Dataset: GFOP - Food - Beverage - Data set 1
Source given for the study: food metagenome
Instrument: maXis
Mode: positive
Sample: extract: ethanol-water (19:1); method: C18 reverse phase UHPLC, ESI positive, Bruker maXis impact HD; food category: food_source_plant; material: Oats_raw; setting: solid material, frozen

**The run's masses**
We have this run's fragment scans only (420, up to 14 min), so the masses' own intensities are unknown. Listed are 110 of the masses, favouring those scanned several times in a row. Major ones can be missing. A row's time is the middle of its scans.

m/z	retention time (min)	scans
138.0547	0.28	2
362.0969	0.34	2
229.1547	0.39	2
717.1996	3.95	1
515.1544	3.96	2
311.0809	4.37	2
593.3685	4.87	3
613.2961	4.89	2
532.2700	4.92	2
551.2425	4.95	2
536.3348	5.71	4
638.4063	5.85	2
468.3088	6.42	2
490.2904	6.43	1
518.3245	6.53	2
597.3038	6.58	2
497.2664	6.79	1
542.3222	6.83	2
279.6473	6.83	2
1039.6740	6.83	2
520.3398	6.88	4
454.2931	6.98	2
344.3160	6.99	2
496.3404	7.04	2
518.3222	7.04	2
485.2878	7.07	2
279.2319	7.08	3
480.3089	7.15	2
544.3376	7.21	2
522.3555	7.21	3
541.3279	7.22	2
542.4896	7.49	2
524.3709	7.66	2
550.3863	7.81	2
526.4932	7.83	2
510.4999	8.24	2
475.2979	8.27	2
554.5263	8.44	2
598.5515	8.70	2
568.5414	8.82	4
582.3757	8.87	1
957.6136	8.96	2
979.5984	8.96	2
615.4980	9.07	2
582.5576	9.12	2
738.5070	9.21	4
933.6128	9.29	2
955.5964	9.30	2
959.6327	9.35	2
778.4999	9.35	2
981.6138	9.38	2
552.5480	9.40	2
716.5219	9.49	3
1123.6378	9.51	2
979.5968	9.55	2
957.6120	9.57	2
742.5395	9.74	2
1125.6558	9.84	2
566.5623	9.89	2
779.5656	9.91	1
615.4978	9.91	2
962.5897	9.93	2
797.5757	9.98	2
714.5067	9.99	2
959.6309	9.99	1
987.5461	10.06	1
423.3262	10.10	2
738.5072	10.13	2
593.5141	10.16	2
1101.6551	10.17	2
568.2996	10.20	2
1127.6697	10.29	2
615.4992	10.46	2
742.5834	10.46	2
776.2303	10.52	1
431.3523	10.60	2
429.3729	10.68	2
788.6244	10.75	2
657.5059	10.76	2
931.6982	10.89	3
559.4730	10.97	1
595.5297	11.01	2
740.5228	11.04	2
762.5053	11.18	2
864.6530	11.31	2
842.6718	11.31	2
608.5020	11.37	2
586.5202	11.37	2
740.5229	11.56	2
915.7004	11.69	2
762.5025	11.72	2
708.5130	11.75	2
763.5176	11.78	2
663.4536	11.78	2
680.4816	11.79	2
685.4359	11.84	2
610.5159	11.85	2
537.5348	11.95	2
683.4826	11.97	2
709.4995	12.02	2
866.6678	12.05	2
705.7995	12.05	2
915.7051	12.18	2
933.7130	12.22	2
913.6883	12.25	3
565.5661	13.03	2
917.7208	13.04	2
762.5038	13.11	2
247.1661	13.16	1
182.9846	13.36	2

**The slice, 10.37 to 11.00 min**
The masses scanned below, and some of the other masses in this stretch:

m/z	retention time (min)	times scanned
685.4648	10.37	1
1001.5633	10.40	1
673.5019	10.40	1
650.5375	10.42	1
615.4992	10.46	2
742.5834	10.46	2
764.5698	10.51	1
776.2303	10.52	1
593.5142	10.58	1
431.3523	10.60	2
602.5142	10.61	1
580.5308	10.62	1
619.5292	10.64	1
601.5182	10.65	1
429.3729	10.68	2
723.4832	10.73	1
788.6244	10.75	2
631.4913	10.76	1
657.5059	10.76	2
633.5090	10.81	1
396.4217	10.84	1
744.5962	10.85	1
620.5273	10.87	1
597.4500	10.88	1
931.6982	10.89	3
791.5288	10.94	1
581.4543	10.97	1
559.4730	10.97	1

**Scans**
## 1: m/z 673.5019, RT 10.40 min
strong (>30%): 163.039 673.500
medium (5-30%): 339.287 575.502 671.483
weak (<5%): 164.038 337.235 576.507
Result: Best ion formula, uncertain: C39H70NaO7+. Another ion of the same compound would help confirm this. Confidence 0.72.

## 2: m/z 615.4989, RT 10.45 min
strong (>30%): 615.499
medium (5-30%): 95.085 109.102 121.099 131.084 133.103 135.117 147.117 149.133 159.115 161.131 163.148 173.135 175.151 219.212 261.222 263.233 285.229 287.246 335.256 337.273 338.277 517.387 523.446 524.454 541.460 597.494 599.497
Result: Assigned ions: 541.460 C36H61O3+, 337.273 C21H37O3+, 219.212 C16H27+, 149.133 C11H17+, 135.117 C10H15+, 95.085 C7H11+. Best ion formula, uncertain: C39H67O5+.

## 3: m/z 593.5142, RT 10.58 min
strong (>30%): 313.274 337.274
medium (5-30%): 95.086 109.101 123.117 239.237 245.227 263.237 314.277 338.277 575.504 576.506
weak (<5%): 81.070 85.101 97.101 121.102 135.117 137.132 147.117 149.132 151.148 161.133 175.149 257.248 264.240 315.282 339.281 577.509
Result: Precursor loses H2O to 575.504. Best ion formula, uncertain: C37H69O5+.

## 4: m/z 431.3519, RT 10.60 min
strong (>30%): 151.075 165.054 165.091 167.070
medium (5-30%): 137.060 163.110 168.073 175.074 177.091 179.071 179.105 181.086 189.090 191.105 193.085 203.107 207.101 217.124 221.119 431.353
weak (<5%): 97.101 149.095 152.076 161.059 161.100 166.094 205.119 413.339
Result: Likely formula C28H46O3 ([M+H]+, ion C28H47O3+). Confidence 0.71.
Candidates for C28H46O3 [M+H]+, with the chance of each:
CC1=C(C)C2=C(CCC(C)(CCCC(C)CCCC(C)CCCC(C)C)O2)C(=O)C1=O, p=11%
CC(=CCC1=C(O)C(C)=C(C)C(=O)C1=O)CCCC(C)CCCC(C)CCCC(C)C, p=6%
Cc1c(O)cc2c(c1C)OC(C)(CCCC(C)CCCC(C)CCCC(C)C)CC2=O, p=5%
Cc1c(O)cc2c(c1C=O)OC(C)(CCCC(C)CCCC(C)CCCC(C)C)CC2, p=3%
none of these, p=75%

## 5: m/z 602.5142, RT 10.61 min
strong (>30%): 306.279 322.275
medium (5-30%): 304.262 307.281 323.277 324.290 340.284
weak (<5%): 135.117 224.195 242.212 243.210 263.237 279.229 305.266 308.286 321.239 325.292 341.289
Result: A weak lead: Cer 36:2;O3, C36H69NO4, [M+Na]+. Another ion of the same compound would help confirm this. Confidence 0.57.

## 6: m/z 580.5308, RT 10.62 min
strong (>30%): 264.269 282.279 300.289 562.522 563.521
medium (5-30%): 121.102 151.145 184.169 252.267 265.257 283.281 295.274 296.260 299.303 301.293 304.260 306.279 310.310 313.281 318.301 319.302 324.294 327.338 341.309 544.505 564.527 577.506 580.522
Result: Comes out with scan 5, and together they fit one molecule, C36H69NO4, as [M+Na]+ there and [M+H]+ here. That would make the ion C36H70NO4+.

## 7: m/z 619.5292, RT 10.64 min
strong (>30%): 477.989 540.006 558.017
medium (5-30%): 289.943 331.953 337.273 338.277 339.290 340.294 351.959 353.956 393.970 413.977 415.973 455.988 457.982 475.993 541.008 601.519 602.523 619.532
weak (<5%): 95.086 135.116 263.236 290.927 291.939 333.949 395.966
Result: Precursor loses H2O to 601.519. Fragment formulas: 339.290 C21H39O3+, 337.273 C21H37O3+. Best ion formula, uncertain: C39H71O5+. Some main peaks are unassigned, so the spectrum may be mixed.

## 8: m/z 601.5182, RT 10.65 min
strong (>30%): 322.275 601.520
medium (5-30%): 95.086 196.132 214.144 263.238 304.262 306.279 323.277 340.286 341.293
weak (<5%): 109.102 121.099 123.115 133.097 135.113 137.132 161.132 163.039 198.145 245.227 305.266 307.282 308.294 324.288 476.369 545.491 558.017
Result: Best ion formula, uncertain: C39H69O4+. A better scan would help confirm this. Some main peaks are unassigned, so the spectrum may be mixed.

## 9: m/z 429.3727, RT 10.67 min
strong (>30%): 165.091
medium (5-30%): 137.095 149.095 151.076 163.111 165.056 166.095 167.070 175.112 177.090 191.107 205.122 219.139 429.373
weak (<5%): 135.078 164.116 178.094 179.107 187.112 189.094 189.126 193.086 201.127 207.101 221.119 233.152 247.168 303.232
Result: Assigned product ions: 205.122 C13H17O2+, 165.091 C10H13O2+. Best ion formula, uncertain: C29H49O2+. Confidence 0.58.

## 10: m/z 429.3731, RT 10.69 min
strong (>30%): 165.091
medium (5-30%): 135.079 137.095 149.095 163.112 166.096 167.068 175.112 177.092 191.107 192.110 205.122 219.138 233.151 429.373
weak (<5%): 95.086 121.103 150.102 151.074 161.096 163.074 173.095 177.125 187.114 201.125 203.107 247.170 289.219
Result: Likely formula C29H48O2 ([M+H]+, ion C29H49O2+). Confidence 0.72. Likely class: Prenol lipids.

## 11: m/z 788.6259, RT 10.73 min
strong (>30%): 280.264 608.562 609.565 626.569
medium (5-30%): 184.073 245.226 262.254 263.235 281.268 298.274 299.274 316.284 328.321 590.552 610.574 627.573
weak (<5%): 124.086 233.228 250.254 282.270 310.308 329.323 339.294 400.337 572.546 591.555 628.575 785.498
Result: Precursor loses C6H12O6 to 608.562. Fragment formulas: 627.573 C42H75O3+, 608.562 C38H74NO4+, 590.552 C38H72NO3+, 298.274 C18H36NO2+, 280.264 C18H34NO+, 262.254 C18H32N+. A weak lead: HexCer 38:1;O4, C44H85NO10, [M+H]+. Confidence 0.63.

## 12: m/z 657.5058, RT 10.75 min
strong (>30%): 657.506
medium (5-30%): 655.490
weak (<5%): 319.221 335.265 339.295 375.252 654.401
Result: Composition C39H70NaO6+; not identified further.

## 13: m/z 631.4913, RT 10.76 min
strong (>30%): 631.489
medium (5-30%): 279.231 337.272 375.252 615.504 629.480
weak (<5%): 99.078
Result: Best ion formula, uncertain: C37H68NaO6+.

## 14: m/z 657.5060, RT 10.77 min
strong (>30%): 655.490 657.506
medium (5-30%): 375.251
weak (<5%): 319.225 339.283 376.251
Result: Composition C39H70NaO6+; not identified further.

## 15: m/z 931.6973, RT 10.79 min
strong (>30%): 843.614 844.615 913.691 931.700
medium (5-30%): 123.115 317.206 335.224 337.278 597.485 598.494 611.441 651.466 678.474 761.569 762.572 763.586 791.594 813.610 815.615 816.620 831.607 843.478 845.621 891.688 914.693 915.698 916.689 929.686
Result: Best ion formula, uncertain: C57H96NaO8+.

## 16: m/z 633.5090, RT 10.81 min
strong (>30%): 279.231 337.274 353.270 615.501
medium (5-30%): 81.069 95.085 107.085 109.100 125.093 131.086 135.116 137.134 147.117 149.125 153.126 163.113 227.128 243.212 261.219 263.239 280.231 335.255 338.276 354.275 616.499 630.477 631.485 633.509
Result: Precursor loses H2O to 615.501. Likely formula C39H68O6 ([M+H]+, ion C39H69O6+). Confidence 0.96. Likely class: Glycerolipids.

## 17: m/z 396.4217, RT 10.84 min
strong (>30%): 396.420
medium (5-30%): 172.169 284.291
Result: Composition C26H54NO+; not identified further. A better scan would help confirm this. Confidence 0.93.
Candidates for C26H53NO [M+H]+, with the chance of each:
N-octadecyloctanamide, CCCCCCCCCCCCCCCCCCNC(=O)CCCCCCC, p=18%
2,3-dimethyl-N-octadecylhexanamide, CCCCCCCCCCCCCCCCCCNC(=O)C(C)C(C)CCC, p=8%
none of these, p=74%

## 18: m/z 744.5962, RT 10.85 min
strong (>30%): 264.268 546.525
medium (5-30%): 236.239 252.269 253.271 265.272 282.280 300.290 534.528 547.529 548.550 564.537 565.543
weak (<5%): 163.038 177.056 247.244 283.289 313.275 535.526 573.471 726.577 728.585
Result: A weak lead: HexCer 36:1;O3, C42H81NO9, [M+H]+. Confidence 0.60.

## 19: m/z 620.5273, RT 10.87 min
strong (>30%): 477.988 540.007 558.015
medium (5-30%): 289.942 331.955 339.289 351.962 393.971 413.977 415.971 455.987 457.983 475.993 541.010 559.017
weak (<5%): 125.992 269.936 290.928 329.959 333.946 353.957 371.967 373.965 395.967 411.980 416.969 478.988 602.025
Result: Best ion formula, uncertain: C38H70NO5+. Some main peaks are unassigned, so the spectrum may be mixed.

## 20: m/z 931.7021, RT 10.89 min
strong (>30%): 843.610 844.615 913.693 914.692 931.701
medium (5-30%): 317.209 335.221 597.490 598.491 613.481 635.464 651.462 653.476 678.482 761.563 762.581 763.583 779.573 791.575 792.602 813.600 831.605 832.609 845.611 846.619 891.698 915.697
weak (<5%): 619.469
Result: Precursor loses H2O to 913.693. Best ion formula, uncertain: C57H96NaO8+.

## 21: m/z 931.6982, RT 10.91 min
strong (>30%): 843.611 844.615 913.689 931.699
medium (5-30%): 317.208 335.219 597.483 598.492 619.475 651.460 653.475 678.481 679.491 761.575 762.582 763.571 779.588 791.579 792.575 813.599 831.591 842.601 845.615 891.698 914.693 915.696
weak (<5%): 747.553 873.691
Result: Precursor loses H2O to 913.689. Peaks explained: 913.689 C57H94NaO7+, 843.611 C52H84NaO7+, 335.219 C18H32NaO4+. Best ion formula, uncertain: C57H96NaO8+.

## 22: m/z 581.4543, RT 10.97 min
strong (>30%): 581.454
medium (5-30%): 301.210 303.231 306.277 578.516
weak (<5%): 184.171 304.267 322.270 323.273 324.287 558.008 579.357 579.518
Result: Best ion formula, uncertain: C36H62NaO4+. Another ion of the same compound would help confirm this.

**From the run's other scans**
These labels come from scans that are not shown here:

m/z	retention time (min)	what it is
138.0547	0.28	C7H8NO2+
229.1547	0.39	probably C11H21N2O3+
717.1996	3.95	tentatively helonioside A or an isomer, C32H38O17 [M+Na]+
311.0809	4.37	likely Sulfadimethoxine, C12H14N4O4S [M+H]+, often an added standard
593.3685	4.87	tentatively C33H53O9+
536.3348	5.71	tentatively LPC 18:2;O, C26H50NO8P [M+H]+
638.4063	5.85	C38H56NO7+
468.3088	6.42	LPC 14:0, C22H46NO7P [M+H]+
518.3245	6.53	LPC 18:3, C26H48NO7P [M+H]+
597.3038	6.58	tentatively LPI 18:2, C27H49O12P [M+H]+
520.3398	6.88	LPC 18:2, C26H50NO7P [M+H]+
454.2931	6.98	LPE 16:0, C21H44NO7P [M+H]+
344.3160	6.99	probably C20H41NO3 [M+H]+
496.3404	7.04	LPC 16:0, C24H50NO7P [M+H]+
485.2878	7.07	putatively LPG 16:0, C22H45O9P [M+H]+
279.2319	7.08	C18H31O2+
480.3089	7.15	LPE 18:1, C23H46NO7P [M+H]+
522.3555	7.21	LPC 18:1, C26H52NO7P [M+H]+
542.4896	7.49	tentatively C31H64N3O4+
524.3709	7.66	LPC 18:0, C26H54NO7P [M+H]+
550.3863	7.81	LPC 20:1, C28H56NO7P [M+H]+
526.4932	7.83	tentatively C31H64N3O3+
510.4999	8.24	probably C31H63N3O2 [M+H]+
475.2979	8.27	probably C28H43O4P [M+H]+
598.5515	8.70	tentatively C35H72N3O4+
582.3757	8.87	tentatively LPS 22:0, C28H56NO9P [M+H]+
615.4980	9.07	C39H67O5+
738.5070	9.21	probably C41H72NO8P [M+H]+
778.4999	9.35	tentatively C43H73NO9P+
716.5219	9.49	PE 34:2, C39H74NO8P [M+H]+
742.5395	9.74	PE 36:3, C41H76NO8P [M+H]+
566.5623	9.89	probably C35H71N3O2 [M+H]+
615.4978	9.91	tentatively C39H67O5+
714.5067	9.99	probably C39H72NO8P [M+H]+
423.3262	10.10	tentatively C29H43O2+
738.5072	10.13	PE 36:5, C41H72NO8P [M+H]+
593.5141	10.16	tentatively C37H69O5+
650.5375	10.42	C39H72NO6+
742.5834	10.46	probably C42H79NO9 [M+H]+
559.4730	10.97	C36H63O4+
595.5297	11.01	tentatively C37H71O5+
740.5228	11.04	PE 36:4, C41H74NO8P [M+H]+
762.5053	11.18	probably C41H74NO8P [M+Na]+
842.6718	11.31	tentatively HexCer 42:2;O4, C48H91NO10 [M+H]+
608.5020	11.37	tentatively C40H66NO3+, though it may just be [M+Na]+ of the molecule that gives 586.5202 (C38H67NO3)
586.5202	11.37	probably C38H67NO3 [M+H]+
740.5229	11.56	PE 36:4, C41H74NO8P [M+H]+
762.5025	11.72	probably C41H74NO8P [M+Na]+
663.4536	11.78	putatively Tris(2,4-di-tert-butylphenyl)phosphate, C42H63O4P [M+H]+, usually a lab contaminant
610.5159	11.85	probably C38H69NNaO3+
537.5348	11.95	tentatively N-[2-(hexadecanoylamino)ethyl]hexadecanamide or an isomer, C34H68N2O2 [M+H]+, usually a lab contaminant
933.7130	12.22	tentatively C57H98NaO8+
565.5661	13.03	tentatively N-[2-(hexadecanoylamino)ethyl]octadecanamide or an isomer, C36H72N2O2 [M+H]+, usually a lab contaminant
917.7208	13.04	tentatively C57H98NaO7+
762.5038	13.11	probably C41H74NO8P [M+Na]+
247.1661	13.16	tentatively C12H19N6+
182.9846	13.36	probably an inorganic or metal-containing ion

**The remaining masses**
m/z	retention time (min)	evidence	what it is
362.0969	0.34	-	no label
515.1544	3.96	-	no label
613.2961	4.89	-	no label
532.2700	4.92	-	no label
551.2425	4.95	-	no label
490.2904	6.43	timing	probably [M+Na]+ of the molecule that gives 468.3088 (LPC 14:0)
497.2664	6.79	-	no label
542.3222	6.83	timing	probably [M+Na]+ of the molecule that gives 520.3398 (LPC 18:2)
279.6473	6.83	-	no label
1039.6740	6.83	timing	probably [2M+H]+ of the molecule that gives 520.3398 (LPC 18:2)
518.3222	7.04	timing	probably [M+Na]+ of the molecule that gives 496.3404 (LPC 16:0)
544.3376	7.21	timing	probably [M+Na]+ of the molecule that gives 522.3555 (LPC 18:1)
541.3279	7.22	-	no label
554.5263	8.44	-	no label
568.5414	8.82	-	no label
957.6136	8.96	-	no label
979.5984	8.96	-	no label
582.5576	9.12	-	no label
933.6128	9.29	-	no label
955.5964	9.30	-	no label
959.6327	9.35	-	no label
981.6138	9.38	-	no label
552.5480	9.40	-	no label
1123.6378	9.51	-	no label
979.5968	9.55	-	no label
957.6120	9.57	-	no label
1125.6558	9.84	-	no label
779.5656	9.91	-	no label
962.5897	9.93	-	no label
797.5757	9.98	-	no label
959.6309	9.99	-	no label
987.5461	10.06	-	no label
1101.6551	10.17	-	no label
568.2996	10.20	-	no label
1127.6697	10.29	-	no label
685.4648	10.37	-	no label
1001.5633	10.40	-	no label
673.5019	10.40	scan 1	tentatively C39H70NaO7+
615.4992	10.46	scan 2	tentatively C39H67O5+
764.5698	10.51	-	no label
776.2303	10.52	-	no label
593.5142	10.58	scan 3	tentatively C37H69O5+
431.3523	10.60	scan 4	probably C28H46O3 [M+H]+
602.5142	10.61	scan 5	tentatively Cer 36:2;O3, C36H69NO4 [M+Na]+
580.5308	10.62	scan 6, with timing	probably [M+H]+ of the molecule that gives 602.5142 (tentatively Cer 36:2;O3)
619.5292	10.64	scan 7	tentatively C39H71O5+ (the spectrum may be mixed)
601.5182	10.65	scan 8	tentatively C39H69O4+ (the spectrum may be mixed)
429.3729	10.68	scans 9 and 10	probably C29H48O2 [M+H]+
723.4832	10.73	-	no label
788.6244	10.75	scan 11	tentatively HexCer 38:1;O4, C44H85NO10 [M+H]+
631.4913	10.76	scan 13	tentatively C37H68NaO6+
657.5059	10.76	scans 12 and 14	probably C39H70NaO6+
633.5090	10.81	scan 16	probably C39H68O6 [M+H]+
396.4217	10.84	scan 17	probably C26H54NO+
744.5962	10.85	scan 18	tentatively HexCer 36:1;O3, C42H81NO9 [M+H]+
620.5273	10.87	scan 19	tentatively C38H70NO5+ (the spectrum may be mixed)
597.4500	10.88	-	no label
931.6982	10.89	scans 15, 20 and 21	tentatively C57H96NaO8+
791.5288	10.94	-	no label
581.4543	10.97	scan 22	tentatively C36H62NaO4+
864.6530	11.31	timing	probably [M+Na]+ of the molecule that gives 842.6718 (tentatively HexCer 42:2;O4)
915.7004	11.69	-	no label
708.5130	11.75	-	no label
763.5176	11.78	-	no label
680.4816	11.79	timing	probably [M+NH4]+ of the molecule that gives 663.4536 (putatively Tris(2,4-di-tert-butylphenyl)phosphate), usually a lab contaminant
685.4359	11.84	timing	probably [M+Na]+ of the molecule that gives 663.4536 (putatively Tris(2,4-di-tert-butylphenyl)phosphate), usually a lab contaminant
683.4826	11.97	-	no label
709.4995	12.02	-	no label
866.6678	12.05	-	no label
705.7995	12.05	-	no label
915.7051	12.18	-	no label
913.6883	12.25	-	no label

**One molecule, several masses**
- At 6.42 min, 2 masses probably come from one molecule, LPC 14:0 (C22H46NO7P): 468.3088 [M+H]+ and 490.2904 [M+Na]+.
- At 6.88 min, 3 masses probably come from one molecule, LPC 18:2 (C26H50NO7P): 520.3398 [M+H]+, 542.3222 [M+Na]+ and 1039.6740 [2M+H]+.
- At 7.04 min, 2 masses probably come from one molecule, LPC 16:0 (C24H50NO7P): 496.3404 [M+H]+ and 518.3222 [M+Na]+.
- At 7.21 min, 2 masses probably come from one molecule, LPC 18:1 (C26H52NO7P): 522.3555 [M+H]+ and 544.3376 [M+Na]+.
- At 10.61 min, 2 masses probably come from one molecule, tentatively Cer 36:2;O3 (C36H69NO4): 602.5142 [M+Na]+ and 580.5308 [M+H]+.
- At 11.31 min, 2 masses probably come from one molecule, tentatively HexCer 42:2;O4 (C48H91NO10): 842.6718 [M+H]+ and 864.6530 [M+Na]+.
- At 11.78 min, 3 masses probably come from one molecule, putatively Tris(2,4-di-tert-butylphenyl)phosphate (C42H63O4P), usually a lab contaminant: 663.4536 [M+H]+, 685.4359 [M+Na]+ and 680.4816 [M+NH4]+.